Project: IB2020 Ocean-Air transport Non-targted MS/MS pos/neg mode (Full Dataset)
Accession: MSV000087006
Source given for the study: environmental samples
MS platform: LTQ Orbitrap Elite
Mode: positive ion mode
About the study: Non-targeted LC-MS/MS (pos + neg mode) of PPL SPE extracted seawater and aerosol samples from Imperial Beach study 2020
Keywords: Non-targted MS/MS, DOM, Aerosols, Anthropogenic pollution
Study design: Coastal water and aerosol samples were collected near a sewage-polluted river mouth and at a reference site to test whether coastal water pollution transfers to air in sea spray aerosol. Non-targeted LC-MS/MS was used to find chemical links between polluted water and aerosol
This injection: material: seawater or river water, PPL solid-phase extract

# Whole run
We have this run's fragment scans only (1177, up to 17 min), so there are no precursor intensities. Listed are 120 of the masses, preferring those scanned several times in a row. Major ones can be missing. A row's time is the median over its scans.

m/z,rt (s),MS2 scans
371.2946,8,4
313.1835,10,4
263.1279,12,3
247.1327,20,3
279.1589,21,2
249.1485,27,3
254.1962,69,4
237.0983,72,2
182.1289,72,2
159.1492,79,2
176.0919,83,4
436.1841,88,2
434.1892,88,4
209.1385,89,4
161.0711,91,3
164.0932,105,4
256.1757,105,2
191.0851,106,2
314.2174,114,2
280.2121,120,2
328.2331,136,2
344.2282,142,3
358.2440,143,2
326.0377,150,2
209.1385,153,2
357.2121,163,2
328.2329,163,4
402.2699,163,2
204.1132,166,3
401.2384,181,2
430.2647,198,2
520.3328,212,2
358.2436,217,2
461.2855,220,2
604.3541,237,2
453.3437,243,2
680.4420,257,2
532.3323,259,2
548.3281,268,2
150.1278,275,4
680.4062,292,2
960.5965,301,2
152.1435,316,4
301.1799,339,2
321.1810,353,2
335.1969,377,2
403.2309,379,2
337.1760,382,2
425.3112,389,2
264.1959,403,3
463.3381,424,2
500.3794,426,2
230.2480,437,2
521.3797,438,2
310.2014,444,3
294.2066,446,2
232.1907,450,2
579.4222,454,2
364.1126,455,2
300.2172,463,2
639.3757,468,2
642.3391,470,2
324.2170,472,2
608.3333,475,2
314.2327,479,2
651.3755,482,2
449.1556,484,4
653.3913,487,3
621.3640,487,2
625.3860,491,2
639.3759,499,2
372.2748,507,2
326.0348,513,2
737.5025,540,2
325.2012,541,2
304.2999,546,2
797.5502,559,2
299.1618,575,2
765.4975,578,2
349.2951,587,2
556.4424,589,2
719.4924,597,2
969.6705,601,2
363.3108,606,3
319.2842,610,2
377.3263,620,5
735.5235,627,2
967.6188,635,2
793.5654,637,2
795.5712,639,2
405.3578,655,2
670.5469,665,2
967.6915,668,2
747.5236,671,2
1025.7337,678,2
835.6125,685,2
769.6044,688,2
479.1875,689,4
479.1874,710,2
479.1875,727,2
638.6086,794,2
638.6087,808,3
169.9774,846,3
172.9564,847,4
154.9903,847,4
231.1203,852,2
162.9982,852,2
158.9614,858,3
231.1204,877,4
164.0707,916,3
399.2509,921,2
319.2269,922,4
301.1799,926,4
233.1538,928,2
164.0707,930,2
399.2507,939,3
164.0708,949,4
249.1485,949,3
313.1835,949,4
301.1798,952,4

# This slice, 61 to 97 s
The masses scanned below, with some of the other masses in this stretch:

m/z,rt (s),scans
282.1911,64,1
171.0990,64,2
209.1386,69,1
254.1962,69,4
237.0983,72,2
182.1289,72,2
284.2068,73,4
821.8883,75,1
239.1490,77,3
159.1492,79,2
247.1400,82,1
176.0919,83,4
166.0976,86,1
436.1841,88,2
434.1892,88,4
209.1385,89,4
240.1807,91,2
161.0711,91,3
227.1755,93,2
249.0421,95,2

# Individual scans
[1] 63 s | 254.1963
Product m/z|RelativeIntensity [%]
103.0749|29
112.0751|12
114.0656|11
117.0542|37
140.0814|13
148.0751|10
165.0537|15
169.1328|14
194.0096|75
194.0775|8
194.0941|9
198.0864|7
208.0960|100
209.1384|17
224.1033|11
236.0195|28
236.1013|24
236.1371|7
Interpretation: Best ion formula, uncertain: C11H28NO5+. This scan alone may not settle the call.

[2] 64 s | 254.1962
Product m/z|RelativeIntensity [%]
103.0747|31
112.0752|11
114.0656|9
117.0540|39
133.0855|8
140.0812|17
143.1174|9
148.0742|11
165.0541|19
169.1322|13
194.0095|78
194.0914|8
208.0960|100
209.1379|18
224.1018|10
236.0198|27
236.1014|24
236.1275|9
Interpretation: Best ion formula, uncertain: C11H28NO5+. This scan alone may not settle the call.

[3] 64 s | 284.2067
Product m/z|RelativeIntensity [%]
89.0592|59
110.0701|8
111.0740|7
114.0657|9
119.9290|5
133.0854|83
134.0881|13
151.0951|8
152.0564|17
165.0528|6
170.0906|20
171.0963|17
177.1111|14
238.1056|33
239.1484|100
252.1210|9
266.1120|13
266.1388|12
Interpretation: Ion C12H30NO6+, likely [M+NH4]+ of C12H26O6; structure open. Likely class: Organooxygen compounds. This scan alone may not settle the call.
Fragment ions:
m/z 89.0592 C4H9O2+
m/z 133.0854 C6H13O3+
m/z 151.0951 C6H15O4+
m/z 239.1484 C10H23O6+ (loss of C2H7N)
Ranked candidates for C12H26O6 [M+NH4]+:
3,6,9,12,15-Pentaoxaheptadecan-1-ol, CCOCCOCCOCCOCCOCCO (49%)
other (51%)

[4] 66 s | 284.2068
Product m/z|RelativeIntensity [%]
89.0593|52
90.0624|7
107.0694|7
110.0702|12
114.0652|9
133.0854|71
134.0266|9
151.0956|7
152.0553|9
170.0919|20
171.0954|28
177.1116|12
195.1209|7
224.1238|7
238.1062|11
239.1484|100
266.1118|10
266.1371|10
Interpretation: Ion C12H30NO6+, likely [M+NH4]+ of C12H26O6; structure open. Likely class: Organooxygen compounds. This scan alone may not settle the call.
Fragment ions:
m/z 89.0593 C4H9O2+
m/z 107.0694 C4H11O3+
m/z 133.0854 C6H13O3+
m/z 151.0956 C6H15O4+
m/z 152.0553 C4H10NO5+
m/z 195.1209 C8H19O5+ (loss of C4H11NO)
m/z 239.1484 C10H23O6+ (loss of C2H7N)
Ranked candidates for C12H26O6 [M+NH4]+:
3,6,9,12,15-Pentaoxaheptadecan-1-ol, CCOCCOCCOCCOCCOCCO (49%)
other (51%)

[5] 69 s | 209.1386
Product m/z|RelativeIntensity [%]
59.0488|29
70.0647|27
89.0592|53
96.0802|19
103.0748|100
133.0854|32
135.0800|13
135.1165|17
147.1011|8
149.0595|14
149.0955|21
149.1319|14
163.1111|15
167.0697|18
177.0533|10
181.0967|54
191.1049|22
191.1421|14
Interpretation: By mass alone: 163.1111 C11H15O+, 149.1319 C11H17+, 149.0955 C10H13O+, 147.1011 C7H15O3+, 135.0800 C9H11O+, 133.0854 C6H13O3+, 103.0748 C5H11O2+, 96.0802 C6H10N+, 89.0592 C4H9O2+, 70.0647 C4H8N+, 59.0488 C3H7O+. Often a marker: 133.0854 (polyethylene glycol unit), 89.0592 (polyethylene glycol unit), 70.0647 (proline immonium); isomers are possible. No confident formula. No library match.

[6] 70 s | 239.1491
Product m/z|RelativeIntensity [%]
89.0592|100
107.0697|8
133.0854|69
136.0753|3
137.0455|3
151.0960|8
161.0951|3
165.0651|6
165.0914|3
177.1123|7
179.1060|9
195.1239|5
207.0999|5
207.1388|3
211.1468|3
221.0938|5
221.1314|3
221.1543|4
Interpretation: Candidate ion formulas, none certain: C10H23O6+ 0.55. If right, neutral C10H22O6, [M+H]+. Assuming C10H23O6+: fragments: 177.1123 C8H17O4+, 151.0960 C6H15O4+, 133.0854 C6H13O3+, 107.0697 C4H11O3+, 89.0592 C4H9O2+. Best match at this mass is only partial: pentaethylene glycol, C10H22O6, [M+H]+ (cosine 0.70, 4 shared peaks).

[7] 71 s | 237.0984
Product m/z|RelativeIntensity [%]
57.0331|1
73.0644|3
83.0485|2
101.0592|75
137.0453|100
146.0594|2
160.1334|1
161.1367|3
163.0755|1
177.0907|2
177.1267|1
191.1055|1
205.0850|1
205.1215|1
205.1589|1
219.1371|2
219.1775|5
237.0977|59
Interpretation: Likely Didanosine, O=c1nc[nH]c2c1ncn2C1CCC(CO)O1 (C10H12N4O3, [M+H]+). Likely class: Purine nucleosides.
Fragment ions:
m/z 101.0592 C5H9O2+ (*C1CCC(CO)O1)
m/z 137.0453 C5H5N4O+ (*n1cnc2c(=O)nc[nH]c21)
m/z 237.0977 C10H13N4O3+ (precursor)
Ranked candidates for C10H12N4O3 [M+H]+:
Didanosine, O=c1nc[nH]c2c1ncn2C1CCC(CO)O1 (71%)
CC1OC(n2ncc3c(=O)[nH]cnc32)CC1O (5%)
O=c1[nH]ncc2c1ncn2C1CCC(CO)O1 (3%)
other (21%)

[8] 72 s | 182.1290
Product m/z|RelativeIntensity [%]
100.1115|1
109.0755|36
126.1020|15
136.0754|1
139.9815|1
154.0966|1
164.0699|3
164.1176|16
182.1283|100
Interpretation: Best ion formula, uncertain: C9H16N3O+. This spectrum alone may not be enough to confirm it.
Fragment ions:
m/z 109.0755 C6H9N2+ (loss of C3H7NO)
m/z 126.1020 C6H12N3+ (loss of C3H4O)
m/z 154.0966 C7H12N3O+ (loss of C2H4)
m/z 164.1176 C9H14N3+ (loss of H2O)
m/z 182.1283 C9H16N3O+ (precursor)

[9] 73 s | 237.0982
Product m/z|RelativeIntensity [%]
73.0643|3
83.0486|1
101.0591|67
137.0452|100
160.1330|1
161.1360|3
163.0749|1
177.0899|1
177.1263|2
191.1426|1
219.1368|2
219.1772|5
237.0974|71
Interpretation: Likely Didanosine, O=c1nc[nH]c2c1ncn2C1CCC(CO)O1 (C10H12N4O3, [M+H]+). Likely class: Purine nucleosides.
Fragment ions:
m/z 101.0591 C5H9O2+ (*C1CCC(CO)O1)
m/z 137.0452 C5H5N4O+ (*n1cnc2c(=O)nc[nH]c21)
m/z 237.0974 C10H13N4O3+ (precursor)
Ranked candidates for C10H12N4O3 [M+H]+:
Didanosine, O=c1nc[nH]c2c1ncn2C1CCC(CO)O1 (72%)
CC1OC(n2ncc3c(=O)[nH]cnc32)CC1O (5%)
O=c1[nH]ncc2c1ncn2C1CCC(CO)O1 (3%)
other (20%)

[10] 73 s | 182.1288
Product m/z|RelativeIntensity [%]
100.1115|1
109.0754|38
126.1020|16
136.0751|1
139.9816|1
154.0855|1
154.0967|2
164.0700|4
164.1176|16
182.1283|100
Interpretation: Best ion formula, uncertain: C9H16N3O+. This spectrum alone may not be enough to confirm it.
Fragment ions:
m/z 109.0754 C6H9N2+ (loss of C3H7NO)
m/z 126.1020 C6H12N3+ (loss of C3H4O)
m/z 154.0967 C7H12N3O+ (loss of C2H4)
m/z 164.1176 C9H14N3+ (loss of H2O)
m/z 182.1283 C9H16N3O+ (precursor)

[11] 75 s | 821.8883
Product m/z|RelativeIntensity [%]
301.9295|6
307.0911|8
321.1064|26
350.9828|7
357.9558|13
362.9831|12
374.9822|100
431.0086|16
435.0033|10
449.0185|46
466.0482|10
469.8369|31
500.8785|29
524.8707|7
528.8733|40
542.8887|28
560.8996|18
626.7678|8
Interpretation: Composition C30H19Br2ClF3N3NaO6S+; not identified further. Likely class: Benzene and substituted derivatives.

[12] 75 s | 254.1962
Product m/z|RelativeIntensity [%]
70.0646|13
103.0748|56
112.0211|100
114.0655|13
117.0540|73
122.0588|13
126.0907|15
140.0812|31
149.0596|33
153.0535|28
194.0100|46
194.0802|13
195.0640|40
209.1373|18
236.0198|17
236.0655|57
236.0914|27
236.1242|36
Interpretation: Best ion formula, uncertain: C11H28NO5+. This scan alone may not settle the call.

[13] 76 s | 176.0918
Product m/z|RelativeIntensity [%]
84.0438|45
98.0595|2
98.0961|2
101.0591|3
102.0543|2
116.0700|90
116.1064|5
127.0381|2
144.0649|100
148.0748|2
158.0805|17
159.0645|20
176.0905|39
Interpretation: Tentatively dimethyl 2-aminopentanedioate, COC(=O)CCC(N)C(=O)OC (C7H13NO4, [M+H]+). Likely class: Carboxylic acids and derivatives.
Fragment ions:
m/z 84.0438 C4H6NO+ (loss of C3H8O3)
m/z 116.0700 C5H10NO2+ (loss of C2H4O2)
m/z 144.0649 C6H10NO3+ (loss of CH4O)
m/z 158.0805 C7H12NO3+ (loss of H2O)
m/z 159.0645 C7H11O4+ (loss of NH3)
m/z 176.0905 C7H14NO4+ (precursor)
Ranked candidates for C7H13NO4 [M+H]+:
dimethyl 2-aminopentanedioate, COC(=O)CCC(N)C(=O)OC (69%)
other (31%)

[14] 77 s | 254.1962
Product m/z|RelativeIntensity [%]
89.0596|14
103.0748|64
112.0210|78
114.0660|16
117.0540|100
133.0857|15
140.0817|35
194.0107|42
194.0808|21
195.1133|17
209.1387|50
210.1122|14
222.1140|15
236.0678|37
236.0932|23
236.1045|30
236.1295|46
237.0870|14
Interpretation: Best ion formula, uncertain: C11H28NO5+. This scan alone may not settle the call.

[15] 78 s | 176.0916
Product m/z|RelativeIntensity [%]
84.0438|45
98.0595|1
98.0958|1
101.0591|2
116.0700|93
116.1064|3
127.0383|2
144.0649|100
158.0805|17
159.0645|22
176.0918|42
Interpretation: Tentatively dimethyl 2-aminopentanedioate, COC(=O)CCC(N)C(=O)OC (C7H13NO4, [M+H]+). Likely class: Carboxylic acids and derivatives.
Fragment ions:
m/z 84.0438 C4H6NO+ (loss of C3H8O3)
m/z 116.0700 C5H10NO2+ (loss of C2H4O2)
m/z 144.0649 C6H10NO3+ (loss of CH4O)
m/z 158.0805 C7H12NO3+ (loss of H2O)
m/z 159.0645 C7H11O4+ (loss of NH3)
m/z 176.0918 C7H14NO4+ (precursor)
Ranked candidates for C7H13NO4 [M+H]+:
dimethyl 2-aminopentanedioate, COC(=O)CCC(N)C(=O)OC (69%)
other (31%)

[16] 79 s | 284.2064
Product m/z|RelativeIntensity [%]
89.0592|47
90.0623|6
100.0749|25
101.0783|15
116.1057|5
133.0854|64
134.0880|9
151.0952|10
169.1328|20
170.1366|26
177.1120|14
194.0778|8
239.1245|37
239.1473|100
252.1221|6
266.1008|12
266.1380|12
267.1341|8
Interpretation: Composition C12H30NO6+; not identified further. Likely class: Organooxygen compounds. This scan alone may not settle the call.
Fragment ions:
m/z 89.0592 C4H9O2+
m/z 133.0854 C6H13O3+
m/z 151.0952 C6H15O4+
m/z 239.1473 C10H23O6+ (loss of C2H7N)

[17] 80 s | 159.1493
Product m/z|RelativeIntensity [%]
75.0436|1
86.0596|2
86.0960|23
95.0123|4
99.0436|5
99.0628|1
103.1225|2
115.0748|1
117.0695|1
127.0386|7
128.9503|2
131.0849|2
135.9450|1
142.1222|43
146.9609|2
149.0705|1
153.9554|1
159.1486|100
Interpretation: Ion C8H19N2O+, likely [M+H]+ of C8H18N2O; structure open.
Fragment ions:
m/z 86.0596 C4H8NO+ (loss of C4H11N)
m/z 86.0960 C5H12N+ (loss of C3H7NO)
m/z 103.1225 C5H15N2+ (loss of C3H4O)
m/z 142.1222 C8H16NO+ (loss of NH3)
m/z 159.1486 C8H19N2O+ (precursor)
Ranked candidates for C8H18N2O [M+H]+:
CC=C(O)NCCCCCN (in silico) (18%)
other (82%)

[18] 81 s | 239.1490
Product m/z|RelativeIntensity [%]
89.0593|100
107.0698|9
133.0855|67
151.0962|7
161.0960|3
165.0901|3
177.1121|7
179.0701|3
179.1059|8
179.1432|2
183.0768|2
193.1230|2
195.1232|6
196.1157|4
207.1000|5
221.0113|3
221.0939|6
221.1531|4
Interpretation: Tentatively pentaethylene glycol, OCCOCCOCCOCCOCCO (C10H22O6, [M+H]+). Likely class: Organooxygen compounds.
Fragment ions:
m/z 89.0593 C4H9O2+
m/z 107.0698 C4H11O3+
m/z 133.0855 C6H13O3+
m/z 151.0962 C6H15O4+ (loss of C4H8O2)
m/z 177.1121 C8H17O4+ (loss of C2H6O2)
Ranked candidates for C10H22O6 [M+H]+:
pentaethylene glycol, OCCOCCOCCOCCOCCO (59%)
other (41%)

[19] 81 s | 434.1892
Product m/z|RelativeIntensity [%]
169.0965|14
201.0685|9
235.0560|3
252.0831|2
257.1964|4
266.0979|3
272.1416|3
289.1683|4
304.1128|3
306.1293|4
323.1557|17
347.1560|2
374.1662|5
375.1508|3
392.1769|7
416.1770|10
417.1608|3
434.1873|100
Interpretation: Mass differences fit NH3 to 417.1608, H2O to 416.1770, C2H2O to 392.1769, C2H4O2 to 374.1662. By mass alone: 169.0965 C8H13N2O2+. Candidate ion formulas, none certain: C25H28N3O2S+ 0.46. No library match.

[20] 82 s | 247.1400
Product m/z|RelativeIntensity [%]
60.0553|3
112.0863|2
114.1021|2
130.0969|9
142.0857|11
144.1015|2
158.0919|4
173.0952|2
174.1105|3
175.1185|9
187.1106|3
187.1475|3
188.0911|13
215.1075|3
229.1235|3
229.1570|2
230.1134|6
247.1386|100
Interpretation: Ion C9H19N4O4+, likely [M+H]+ of C9H18N4O4; structure open. Likely class: Carboxylic acids and derivatives.
Fragment ions:
m/z 112.0863 C5H10N3+
m/z 114.1021 C5H12N3+
m/z 130.0969 C5H12N3O+
m/z 142.0857 C7H12NO2+
m/z 144.1015 C7H14NO2+
m/z 158.0919 C6H12N3O2+ (loss of C3H7NO2)
m/z 175.1185 C6H15N4O2+ (loss of C3H4O2)
m/z 188.0911 C8H14NO4+ (loss of CH5N3)
m/z 230.1134 C9H16N3O4+ (loss of NH3)
m/z 247.1386 C9H19N4O4+ (precursor)
Ranked candidates for C9H18N4O4 [M+H]+:
Octopine, CC(NC(CCCNC(=N)N)C(=O)O)C(=O)O (44%)
other (56%)

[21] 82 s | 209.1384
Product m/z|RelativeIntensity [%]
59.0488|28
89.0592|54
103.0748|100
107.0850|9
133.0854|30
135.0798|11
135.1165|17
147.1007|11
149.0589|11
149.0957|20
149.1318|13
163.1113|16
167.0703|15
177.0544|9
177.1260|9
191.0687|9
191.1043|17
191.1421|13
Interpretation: Candidate ion formulas, none certain: C9H21O5+ 0.56. If right, neutral C9H20O5, [M+H]+. Assuming C9H21O5+: peaks explained: 147.1007 C7H15O3+, 133.0854 C6H13O3+, 107.0850 C8H11+, 103.0748 C5H11O2+, 89.0592 C4H9O2+, 59.0488 C3H7O+. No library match.

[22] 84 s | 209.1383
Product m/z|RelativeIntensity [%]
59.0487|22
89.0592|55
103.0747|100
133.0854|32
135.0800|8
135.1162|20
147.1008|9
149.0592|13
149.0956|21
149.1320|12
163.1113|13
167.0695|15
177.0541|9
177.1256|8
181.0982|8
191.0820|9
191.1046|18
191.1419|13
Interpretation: By mass alone: 147.1008 C7H15O3+, 133.0854 C6H13O3+, 103.0747 C5H11O2+, 89.0592 C4H9O2+, 59.0487 C3H7O+. Often a marker: 133.0854 (polyethylene glycol unit), 89.0592 (polyethylene glycol unit); isomers are possible. Candidate ion formulas, none certain: C9H21O5+ 0.37. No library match.

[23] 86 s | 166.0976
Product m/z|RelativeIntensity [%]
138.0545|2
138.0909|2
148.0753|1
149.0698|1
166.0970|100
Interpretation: Ion C8H12N3O+, likely [M+H]+ of C8H11N3O; structure open.

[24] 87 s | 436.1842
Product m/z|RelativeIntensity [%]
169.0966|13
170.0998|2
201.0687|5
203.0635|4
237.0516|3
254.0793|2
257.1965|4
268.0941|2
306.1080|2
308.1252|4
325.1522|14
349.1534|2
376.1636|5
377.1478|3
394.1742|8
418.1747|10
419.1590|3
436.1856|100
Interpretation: By mass alone: 169.0966 C8H13N2O2+. No confident formula. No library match.

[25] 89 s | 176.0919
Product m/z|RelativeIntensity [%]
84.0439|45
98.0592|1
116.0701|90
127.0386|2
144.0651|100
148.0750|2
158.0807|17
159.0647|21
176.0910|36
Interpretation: Tentatively dimethyl 2-aminopentanedioate, COC(=O)CCC(N)C(=O)OC (C7H13NO4, [M+H]+). Likely class: Carboxylic acids and derivatives.
Fragment ions:
m/z 84.0439 C4H6NO+ (loss of C3H8O3)
m/z 116.0701 C5H10NO2+ (loss of C2H4O2)
m/z 144.0651 C6H10NO3+ (loss of CH4O)
m/z 158.0807 C7H12NO3+ (loss of H2O)
m/z 159.0647 C7H11O4+ (loss of NH3)
m/z 176.0910 C7H14NO4+ (precursor)
Ranked candidates for C7H13NO4 [M+H]+:
dimethyl 2-aminopentanedioate, COC(=O)CCC(N)C(=O)OC (70%)
other (30%)

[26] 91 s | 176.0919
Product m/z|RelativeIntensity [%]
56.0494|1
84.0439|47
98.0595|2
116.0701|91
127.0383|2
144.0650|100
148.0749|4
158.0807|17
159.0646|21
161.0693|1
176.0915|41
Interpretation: Tentatively dimethyl 2-aminopentanedioate, COC(=O)CCC(N)C(=O)OC (C7H13NO4, [M+H]+). Likely class: Carboxylic acids and derivatives.
Fragment ions:
m/z 84.0439 C4H6NO+ (loss of C3H8O3)
m/z 116.0701 C5H10NO2+ (loss of C2H4O2)
m/z 144.0650 C6H10NO3+ (loss of CH4O)
m/z 158.0807 C7H12NO3+ (loss of H2O)
m/z 159.0646 C7H11O4+ (loss of NH3)
m/z 176.0915 C7H14NO4+ (precursor)
Ranked candidates for C7H13NO4 [M+H]+:
dimethyl 2-aminopentanedioate, COC(=O)CCC(N)C(=O)OC (70%)
other (30%)

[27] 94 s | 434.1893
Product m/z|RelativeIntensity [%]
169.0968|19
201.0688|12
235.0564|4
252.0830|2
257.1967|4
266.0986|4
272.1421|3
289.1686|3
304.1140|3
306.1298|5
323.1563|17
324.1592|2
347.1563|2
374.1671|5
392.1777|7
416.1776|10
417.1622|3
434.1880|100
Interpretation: Mass differences fit H2O to 416.1776, C2H2O to 392.1777, C2H4O2 to 374.1671. Candidate ion formulas, none certain: C25H28N3O2S+ 0.60; C19H29N3NaO7+ 0.40. If right, neutral C25H27N3O2S, [M+H]+. Assuming C25H28N3O2S+: peaks explained: 417.1622 C25H25N2O2S+, 416.1776 C25H26N3OS+, 392.1777 C23H26N3OS+, 374.1671 C23H24N3S+, 347.1563 C22H23N2S+, 323.1563 C20H23N2S+, 306.1298 C20H20NS+, 304.1140 C20H18NS+, 289.1686 C20H21N2+, 266.0986 C17H16NS+, 252.0830 C16H14NS+, 235.0564 C16H11S+, 169.0968 C8H13N2O2+. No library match.

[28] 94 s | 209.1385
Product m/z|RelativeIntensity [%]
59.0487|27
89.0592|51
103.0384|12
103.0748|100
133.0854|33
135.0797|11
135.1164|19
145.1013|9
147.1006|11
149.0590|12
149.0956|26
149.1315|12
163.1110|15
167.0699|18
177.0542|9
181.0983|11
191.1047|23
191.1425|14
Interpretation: By mass alone: 163.1110 C11H15O+, 149.1315 C11H17+, 147.1006 C7H15O3+, 135.0797 C9H11O+, 133.0854 C6H13O3+, 103.0748 C5H11O2+, 89.0592 C4H9O2+, 59.0487 C3H7O+. Often a marker: 133.0854 (polyethylene glycol unit), 89.0592 (polyethylene glycol unit); isomers are possible. Candidate ion formulas, none certain: C9H21O5+ 0.38. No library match.

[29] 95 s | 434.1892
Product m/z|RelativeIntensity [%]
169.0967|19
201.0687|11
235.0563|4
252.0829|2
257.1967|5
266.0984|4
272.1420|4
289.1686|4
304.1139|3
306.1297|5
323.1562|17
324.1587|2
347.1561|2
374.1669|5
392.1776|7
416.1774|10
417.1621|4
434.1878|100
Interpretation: Mass differences fit H2O to 416.1774, C2H2O to 392.1776, C2H4O2 to 374.1669. Candidate ion formulas, none certain: C25H28N3O2S+ 0.62; C19H29N3NaO7+ 0.38. If right, neutral C25H27N3O2S, [M+H]+. Assuming C25H28N3O2S+: assigned product ions: 417.1621 C25H25N2O2S+, 416.1774 C25H26N3OS+, 392.1776 C23H26N3OS+, 374.1669 C23H24N3S+, 347.1561 C22H23N2S+, 323.1562 C20H23N2S+, 306.1297 C20H20NS+, 304.1139 C20H18NS+, 289.1686 C20H21N2+, 266.0984 C17H16NS+, 252.0829 C16H14NS+, 235.0563 C16H11S+, 169.0967 C8H13N2O2+. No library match.

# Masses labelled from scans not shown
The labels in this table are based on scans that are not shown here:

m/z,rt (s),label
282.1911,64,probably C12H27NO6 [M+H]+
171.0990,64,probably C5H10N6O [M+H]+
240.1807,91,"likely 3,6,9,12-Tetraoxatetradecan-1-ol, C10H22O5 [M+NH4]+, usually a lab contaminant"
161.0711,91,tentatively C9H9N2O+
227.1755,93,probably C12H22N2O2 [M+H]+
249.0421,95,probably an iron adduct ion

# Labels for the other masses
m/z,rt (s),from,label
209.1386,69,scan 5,not assigned
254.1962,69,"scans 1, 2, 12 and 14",tentatively C11H28NO5+
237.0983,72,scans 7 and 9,"likely Didanosine, C10H12N4O3 [M+H]+"
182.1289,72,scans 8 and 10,tentatively C9H16N3O+
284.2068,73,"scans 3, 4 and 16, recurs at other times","probably C12H26O6 [M+NH4]+ (perhaps background, or a peak's tail)"
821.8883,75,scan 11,C30H19Br2ClF3N3NaO6S+
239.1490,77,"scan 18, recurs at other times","tentatively pentaethylene glycol, C10H22O6 [M+H]+, usually a lab contaminant (perhaps background, or a peak's tail)"
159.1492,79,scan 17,probably C8H18N2O [M+H]+
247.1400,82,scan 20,probably C9H18N4O4 [M+H]+
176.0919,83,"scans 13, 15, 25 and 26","tentatively dimethyl 2-aminopentanedioate, C7H13NO4 [M+H]+"
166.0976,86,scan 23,probably C8H11N3O [M+H]+
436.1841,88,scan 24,not assigned
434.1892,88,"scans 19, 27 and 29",not assigned
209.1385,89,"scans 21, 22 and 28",not assigned